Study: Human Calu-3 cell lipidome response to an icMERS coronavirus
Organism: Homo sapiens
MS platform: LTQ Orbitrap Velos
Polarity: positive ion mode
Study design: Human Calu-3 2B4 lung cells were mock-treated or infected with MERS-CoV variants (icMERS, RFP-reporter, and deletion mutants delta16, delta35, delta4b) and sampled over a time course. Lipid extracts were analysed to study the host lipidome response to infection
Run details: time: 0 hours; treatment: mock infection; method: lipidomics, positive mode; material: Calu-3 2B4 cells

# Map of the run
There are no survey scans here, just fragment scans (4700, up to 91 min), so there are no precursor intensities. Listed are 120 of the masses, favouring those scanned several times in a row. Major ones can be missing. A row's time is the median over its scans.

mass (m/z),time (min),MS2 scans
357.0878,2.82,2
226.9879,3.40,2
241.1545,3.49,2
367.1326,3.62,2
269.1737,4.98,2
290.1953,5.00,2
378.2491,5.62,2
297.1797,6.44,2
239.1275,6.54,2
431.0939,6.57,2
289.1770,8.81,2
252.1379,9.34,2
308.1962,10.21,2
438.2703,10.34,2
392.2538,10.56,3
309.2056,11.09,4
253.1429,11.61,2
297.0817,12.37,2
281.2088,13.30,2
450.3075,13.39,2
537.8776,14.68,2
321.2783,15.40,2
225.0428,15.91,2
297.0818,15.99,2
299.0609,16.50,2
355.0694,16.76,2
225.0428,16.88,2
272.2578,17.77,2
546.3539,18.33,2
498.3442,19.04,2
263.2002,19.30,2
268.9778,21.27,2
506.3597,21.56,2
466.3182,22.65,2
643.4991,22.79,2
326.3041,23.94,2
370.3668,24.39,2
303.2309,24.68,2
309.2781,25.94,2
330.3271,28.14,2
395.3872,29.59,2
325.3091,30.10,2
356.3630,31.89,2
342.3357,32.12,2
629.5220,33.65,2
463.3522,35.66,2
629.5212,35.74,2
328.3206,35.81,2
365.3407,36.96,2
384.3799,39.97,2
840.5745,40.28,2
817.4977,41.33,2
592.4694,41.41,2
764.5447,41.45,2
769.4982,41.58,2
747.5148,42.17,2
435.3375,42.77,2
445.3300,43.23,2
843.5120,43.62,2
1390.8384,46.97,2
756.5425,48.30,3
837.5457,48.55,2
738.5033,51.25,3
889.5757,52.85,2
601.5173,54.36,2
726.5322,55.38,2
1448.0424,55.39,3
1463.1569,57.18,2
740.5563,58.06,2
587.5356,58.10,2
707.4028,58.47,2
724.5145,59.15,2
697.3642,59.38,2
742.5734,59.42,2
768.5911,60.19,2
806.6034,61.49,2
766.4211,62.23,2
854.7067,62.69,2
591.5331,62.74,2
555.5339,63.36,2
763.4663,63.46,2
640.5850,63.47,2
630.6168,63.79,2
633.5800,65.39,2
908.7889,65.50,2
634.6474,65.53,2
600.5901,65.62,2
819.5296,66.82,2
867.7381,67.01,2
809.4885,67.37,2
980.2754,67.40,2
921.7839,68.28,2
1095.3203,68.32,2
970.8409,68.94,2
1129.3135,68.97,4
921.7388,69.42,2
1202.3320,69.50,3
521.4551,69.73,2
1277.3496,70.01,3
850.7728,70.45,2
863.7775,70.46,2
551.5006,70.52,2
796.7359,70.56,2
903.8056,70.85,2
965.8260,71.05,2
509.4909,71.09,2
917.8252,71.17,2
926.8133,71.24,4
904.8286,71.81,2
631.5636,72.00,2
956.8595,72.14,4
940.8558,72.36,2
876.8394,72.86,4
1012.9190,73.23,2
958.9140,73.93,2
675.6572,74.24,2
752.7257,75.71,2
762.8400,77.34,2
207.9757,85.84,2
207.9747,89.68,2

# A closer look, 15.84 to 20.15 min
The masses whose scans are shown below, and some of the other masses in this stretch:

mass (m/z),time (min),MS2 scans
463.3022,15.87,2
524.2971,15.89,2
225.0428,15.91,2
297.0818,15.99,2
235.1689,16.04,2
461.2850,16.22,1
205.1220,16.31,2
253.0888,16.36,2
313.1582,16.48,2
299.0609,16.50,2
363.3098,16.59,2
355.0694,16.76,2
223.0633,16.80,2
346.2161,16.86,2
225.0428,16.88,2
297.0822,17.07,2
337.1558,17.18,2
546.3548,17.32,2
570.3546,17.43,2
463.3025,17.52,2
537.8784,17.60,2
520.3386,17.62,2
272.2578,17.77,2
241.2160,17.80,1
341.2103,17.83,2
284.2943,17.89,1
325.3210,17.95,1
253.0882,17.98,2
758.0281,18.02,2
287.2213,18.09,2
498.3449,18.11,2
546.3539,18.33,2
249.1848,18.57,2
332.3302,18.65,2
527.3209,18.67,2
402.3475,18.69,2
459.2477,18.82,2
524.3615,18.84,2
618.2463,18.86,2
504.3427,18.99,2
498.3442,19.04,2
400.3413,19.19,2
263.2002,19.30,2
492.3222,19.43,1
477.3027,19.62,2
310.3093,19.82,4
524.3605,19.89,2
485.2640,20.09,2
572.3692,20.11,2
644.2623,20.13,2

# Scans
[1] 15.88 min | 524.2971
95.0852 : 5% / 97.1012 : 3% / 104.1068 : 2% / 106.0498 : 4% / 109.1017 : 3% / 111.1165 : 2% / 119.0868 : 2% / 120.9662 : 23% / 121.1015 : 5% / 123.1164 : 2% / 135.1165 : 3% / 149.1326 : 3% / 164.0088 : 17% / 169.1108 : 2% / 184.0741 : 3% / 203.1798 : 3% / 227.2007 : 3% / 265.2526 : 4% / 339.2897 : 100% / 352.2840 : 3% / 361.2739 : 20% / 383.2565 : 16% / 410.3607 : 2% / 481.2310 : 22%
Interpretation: Tentative composition C24H47NO9P+. Confidence 0.50.
Annotated peaks:
95.0852 C7H11+
106.0498 C3H8NO3+
121.1015 C9H13+
339.2897 C21H39O3+
361.2739 C23H37O3+
383.2565 C18H40O6P+

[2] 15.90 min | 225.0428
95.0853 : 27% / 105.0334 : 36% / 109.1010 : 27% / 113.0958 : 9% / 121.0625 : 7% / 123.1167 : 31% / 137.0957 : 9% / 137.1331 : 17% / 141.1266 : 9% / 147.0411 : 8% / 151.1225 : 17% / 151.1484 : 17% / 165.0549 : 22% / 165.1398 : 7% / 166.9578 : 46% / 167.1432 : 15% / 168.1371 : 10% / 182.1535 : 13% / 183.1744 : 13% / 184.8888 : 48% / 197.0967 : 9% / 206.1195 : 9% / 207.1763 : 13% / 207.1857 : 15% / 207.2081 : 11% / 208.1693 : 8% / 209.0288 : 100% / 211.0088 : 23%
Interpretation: Not annotated.

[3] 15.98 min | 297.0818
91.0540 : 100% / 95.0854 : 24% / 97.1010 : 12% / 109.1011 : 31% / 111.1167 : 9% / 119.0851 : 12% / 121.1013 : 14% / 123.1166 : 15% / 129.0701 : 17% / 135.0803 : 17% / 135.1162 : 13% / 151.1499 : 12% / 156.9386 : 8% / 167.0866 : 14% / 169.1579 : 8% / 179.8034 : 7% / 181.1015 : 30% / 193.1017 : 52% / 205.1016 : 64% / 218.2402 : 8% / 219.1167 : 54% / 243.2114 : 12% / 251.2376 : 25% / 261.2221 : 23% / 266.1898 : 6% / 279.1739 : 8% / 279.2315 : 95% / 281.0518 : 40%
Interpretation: Fragments with one fitting formula: 95.0854 C7H11+, 91.0540 C7H7+. Often a marker: 91.0540 (benzyl or tropylium); isomers are possible.

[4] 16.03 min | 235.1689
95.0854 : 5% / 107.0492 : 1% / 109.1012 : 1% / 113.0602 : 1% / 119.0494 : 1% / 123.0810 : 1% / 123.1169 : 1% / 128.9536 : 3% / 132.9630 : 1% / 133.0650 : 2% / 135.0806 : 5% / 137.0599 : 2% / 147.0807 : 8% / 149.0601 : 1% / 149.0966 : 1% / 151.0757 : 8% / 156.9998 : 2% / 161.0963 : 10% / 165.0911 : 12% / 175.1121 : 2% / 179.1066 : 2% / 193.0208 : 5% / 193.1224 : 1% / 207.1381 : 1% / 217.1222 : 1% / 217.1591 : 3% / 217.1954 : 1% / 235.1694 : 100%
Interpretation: C15H23O2+; most likely C15H22O2 as [M+H]+. No structure assigned. Confidence 0.85.
Annotated peaks:
95.0854 C7H11+
107.0492 C7H7O+
109.1012 C8H13+
113.0602 C6H9O2+
119.0494 C8H7O+
123.0810 C8H11O+
123.1169 C9H15+
133.0650 C9H9O+
135.0806 C9H11O+
137.0599 C8H9O2+ loss of C7H14
147.0807 C10H11O+ loss of C5H12O
149.0601 C9H9O2+ loss of C6H14
149.0966 C10H13O+ loss of C5H10O
151.0757 C9H11O2+ loss of C6H12
161.0963 C11H13O+ loss of C4H10O
165.0911 C10H13O2+ loss of C5H10
175.1121 C12H15O+ loss of C3H8O
179.1066 C11H15O2+ loss of C4H8
193.1224 C12H17O2+ loss of C3H6
207.1381 C13H19O2+ loss of C2H4
217.1591 C15H21O+ loss of H2O
235.1694 C15H23O2+ precursor

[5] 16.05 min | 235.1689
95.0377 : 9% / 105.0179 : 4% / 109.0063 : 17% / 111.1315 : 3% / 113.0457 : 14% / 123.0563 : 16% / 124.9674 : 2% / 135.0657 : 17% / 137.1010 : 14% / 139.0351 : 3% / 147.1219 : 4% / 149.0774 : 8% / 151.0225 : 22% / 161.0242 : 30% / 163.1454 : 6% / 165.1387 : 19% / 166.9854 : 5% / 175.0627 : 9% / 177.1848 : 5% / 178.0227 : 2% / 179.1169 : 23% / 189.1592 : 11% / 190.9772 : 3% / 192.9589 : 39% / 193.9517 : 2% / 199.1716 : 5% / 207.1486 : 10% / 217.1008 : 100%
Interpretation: Composition C15H23O2+; not identified further. A better scan would help confirm this. Much of the strong signal is not assigned to this ion.

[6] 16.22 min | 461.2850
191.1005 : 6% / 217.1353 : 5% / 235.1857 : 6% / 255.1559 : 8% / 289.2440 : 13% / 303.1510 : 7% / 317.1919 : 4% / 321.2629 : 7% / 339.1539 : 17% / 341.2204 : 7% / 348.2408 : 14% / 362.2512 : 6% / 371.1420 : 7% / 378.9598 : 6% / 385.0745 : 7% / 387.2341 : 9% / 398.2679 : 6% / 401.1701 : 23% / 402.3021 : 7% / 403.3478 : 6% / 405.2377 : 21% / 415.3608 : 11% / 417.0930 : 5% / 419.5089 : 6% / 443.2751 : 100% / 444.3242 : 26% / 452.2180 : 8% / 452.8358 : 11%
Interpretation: Mass differences fit H2O to 443.2751. Ranked ion formulas (unconfirmed): C22H41N2O8+ 0.65. The first would be C22H40N2O8 as [M+H]+. Assuming C22H41N2O8+: peaks explained: 443.2751 C22H39N2O7+, 321.2629 C17H37O5+, 255.1559 C9H23N2O6+.

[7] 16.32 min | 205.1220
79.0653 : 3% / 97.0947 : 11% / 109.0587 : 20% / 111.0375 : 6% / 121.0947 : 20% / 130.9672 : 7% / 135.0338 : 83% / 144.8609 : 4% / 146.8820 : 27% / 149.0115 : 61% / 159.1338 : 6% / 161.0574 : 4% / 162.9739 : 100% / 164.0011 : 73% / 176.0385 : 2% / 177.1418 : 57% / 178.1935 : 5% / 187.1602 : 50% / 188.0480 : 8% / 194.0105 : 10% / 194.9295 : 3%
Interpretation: Composition C13H17O2+; not identified further. A better scan would help confirm this. Much of the strong signal is not assigned to this ion.

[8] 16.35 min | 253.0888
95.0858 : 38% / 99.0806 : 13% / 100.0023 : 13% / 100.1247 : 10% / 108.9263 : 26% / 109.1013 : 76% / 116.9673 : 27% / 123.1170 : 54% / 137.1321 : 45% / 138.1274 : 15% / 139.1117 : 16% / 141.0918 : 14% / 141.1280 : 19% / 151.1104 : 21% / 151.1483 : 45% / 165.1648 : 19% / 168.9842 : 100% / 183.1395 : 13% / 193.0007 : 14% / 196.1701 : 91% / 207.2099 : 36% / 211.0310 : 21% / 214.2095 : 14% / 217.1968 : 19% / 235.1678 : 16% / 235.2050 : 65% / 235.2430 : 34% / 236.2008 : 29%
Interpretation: Fragments with one fitting formula: 141.0918 C8H13O2+, 123.1170 C9H15+, 109.1013 C8H13+, 100.0023 C3H2NO3+, 99.0806 C6H11O+, 95.0858 C7H11+.

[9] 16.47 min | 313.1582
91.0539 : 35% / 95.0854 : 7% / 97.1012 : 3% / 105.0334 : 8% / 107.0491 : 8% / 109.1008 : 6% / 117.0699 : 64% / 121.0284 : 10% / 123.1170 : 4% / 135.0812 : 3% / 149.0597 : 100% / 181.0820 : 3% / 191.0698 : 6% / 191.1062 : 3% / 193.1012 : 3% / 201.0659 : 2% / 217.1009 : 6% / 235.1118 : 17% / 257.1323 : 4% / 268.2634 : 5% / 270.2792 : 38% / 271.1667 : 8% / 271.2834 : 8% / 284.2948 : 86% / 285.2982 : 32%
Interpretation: Mass differences fit C6H6 to 235.1118. Fragments with one fitting formula: 117.0699 C9H9+, 109.1008 C8H13+, 107.0491 C7H7O+, 95.0854 C7H11+, 91.0539 C7H7+. Often a marker: 91.0539 (benzyl or tropylium); isomers are possible.

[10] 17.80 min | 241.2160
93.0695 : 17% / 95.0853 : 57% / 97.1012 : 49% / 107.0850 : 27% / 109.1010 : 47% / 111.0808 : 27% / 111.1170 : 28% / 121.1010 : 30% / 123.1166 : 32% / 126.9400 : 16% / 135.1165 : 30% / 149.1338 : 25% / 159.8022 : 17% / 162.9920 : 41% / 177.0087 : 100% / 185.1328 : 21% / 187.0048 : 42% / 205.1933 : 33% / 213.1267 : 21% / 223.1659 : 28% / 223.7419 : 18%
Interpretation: Tentative composition C15H29O2+.

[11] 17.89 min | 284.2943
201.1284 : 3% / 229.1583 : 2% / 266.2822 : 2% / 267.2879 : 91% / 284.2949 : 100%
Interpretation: Tentative composition C18H38NO+.

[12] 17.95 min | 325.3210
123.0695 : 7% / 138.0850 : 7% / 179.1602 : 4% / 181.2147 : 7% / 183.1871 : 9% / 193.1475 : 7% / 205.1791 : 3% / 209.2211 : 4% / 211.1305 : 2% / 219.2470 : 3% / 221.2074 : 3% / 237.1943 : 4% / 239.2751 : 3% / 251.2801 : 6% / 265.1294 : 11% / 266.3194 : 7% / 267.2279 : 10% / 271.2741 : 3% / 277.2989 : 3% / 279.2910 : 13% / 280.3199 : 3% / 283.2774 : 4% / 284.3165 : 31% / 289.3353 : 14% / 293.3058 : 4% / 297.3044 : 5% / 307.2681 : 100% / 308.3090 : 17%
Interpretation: Tentative composition C20H41N2O+. This ion alone may not settle the call.

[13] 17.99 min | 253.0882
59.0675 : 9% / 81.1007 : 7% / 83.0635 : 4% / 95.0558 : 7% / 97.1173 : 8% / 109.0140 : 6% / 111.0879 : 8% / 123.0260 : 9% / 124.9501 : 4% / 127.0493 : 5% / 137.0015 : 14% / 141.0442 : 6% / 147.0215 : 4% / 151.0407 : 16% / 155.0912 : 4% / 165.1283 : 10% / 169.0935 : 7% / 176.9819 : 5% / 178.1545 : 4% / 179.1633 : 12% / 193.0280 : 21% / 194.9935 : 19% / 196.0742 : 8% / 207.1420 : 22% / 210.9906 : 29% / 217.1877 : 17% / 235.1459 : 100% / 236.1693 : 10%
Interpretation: Unassigned.

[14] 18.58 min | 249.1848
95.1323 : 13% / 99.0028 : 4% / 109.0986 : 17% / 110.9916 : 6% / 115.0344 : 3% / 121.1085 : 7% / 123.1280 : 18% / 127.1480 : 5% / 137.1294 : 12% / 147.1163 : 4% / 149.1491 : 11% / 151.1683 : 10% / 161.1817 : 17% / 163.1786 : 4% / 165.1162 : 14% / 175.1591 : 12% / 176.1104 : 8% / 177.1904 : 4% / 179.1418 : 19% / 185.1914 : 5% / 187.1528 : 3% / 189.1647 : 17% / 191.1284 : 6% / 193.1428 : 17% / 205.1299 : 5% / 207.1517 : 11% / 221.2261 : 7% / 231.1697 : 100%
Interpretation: Composition C16H25O2+; not identified further. A better scan would help confirm this. Much of the strong signal is not assigned to this ion.

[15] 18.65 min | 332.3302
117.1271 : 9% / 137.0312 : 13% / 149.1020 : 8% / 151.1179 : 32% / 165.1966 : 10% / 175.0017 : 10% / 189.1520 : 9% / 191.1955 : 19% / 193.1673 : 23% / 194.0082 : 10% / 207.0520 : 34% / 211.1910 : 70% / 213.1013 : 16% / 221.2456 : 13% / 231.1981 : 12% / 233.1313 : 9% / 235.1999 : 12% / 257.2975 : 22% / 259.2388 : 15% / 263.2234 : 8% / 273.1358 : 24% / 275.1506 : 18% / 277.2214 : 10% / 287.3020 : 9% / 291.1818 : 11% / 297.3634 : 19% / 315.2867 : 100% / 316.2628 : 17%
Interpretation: Tentative composition C23H42N+. Much of the strong signal is not assigned to this ion.

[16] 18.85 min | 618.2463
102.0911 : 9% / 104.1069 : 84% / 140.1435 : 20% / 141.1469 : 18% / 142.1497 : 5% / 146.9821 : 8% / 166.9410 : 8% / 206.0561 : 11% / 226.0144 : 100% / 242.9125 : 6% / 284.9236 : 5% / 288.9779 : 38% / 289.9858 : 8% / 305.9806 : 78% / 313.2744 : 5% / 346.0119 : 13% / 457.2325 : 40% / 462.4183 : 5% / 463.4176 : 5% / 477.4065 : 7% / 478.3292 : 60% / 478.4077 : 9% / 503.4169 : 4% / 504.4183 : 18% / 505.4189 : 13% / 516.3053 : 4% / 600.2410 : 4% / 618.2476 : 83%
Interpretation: Fragments with one fitting formula: 140.1435 C9H18N+, 104.1069 C5H14NO+. Often a marker: 104.1069 (choline); isomers are possible.

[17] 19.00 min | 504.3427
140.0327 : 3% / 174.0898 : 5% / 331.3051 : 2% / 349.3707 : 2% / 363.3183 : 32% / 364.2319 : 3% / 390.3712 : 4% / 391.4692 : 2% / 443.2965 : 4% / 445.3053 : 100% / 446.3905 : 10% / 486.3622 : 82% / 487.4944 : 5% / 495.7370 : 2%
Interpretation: Composition C26H51NO6P+; not identified further. A better scan would help confirm this.

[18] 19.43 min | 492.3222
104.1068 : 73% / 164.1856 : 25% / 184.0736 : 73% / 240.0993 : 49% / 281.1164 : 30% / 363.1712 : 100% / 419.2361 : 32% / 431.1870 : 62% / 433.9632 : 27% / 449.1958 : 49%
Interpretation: Tentative composition C28H47NO4P+. This ion alone may not settle the call. Confidence 0.81.
Annotated peaks:
184.0736 C5H15NO4P+
363.1712 C20H28O4P+
419.2361 C24H36O4P+ loss of C4H11N

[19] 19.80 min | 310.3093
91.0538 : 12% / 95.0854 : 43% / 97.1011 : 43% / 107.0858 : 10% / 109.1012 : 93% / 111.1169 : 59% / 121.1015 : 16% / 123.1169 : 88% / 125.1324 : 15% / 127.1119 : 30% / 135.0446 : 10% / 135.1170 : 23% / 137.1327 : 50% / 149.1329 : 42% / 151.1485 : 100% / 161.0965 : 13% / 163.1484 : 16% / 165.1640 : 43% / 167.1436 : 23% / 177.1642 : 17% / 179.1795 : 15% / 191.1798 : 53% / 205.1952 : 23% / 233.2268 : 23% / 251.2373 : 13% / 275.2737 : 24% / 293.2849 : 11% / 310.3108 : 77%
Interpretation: Tentative composition C20H40NO+. Confidence 0.55.
Annotated peaks:
91.0538 C7H7+
95.0854 C7H11+
97.1011 C7H13+
107.0858 C8H11+
109.1012 C8H13+
111.1169 C8H15+
121.1015 C9H13+
123.1169 C9H15+
125.1324 C9H17+
127.1119 C8H15O+
135.1170 C10H15+
137.1327 C10H17+
149.1329 C11H17+
151.1485 C11H19+
163.1484 C12H19+
165.1640 C12H21+
167.1436 C11H19O+
179.1795 C13H23+
233.2268 C17H29+
251.2373 C17H31O+ loss of C3H9N
275.2737 C20H35+ loss of H2O + NH3
293.2849 C20H37O+ loss of NH3
310.3108 C20H40NO+ precursor

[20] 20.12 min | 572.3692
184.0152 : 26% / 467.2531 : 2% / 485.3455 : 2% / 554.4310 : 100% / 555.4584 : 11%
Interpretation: Composition C30H55NO7P+; not identified further. A better scan would help confirm this. Much of the strong signal is not assigned to this ion.

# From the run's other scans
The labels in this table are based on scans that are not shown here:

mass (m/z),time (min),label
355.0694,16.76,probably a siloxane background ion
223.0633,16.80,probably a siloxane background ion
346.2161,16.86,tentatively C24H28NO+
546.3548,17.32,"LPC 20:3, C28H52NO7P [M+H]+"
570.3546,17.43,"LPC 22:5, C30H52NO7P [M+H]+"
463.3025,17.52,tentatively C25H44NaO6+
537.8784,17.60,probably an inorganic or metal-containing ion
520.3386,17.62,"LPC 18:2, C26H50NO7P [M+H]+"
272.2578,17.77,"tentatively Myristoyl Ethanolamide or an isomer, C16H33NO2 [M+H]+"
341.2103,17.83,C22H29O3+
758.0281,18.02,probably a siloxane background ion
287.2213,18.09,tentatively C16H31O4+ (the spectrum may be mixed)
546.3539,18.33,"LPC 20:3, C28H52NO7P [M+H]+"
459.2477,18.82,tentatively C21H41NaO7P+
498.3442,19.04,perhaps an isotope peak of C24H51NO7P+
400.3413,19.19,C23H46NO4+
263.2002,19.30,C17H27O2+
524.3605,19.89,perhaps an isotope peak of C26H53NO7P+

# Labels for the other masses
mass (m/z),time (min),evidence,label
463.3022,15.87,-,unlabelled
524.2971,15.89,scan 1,tentatively C24H47NO9P+
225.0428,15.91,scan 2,unlabelled
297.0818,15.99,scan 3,unlabelled
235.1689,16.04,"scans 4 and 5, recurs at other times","probably C15H22O2 [M+H]+ (perhaps background, or a peak's tail)"
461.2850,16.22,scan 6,unlabelled
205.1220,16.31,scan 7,probably C13H17O2+ (the spectrum may be mixed)
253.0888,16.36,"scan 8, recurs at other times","unlabelled (perhaps background, or a peak's tail)"
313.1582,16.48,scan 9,unlabelled
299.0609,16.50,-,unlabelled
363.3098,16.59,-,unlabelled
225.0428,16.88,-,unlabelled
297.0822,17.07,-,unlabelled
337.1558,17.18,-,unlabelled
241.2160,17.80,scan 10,tentatively C15H29O2+
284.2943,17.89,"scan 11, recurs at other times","tentatively C18H38NO+ (perhaps background, or a peak's tail)"
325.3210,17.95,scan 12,tentatively C20H41N2O+
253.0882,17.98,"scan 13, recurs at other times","unlabelled (perhaps background, or a peak's tail)"
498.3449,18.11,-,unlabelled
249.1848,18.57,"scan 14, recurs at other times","probably C16H25O2+ (the spectrum may be mixed) (perhaps background, or a peak's tail)"
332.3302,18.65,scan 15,tentatively C23H42N+ (the spectrum may be mixed)
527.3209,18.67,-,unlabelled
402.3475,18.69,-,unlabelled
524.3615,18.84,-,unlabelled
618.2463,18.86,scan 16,unlabelled
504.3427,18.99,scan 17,probably C26H51NO6P+
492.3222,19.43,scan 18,tentatively C28H47NO4P+
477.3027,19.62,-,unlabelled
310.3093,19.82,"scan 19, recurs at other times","tentatively C20H40NO+ (perhaps background, or a peak's tail)"
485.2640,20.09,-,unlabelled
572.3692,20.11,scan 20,probably C30H55NO7P+ (the spectrum may be mixed)
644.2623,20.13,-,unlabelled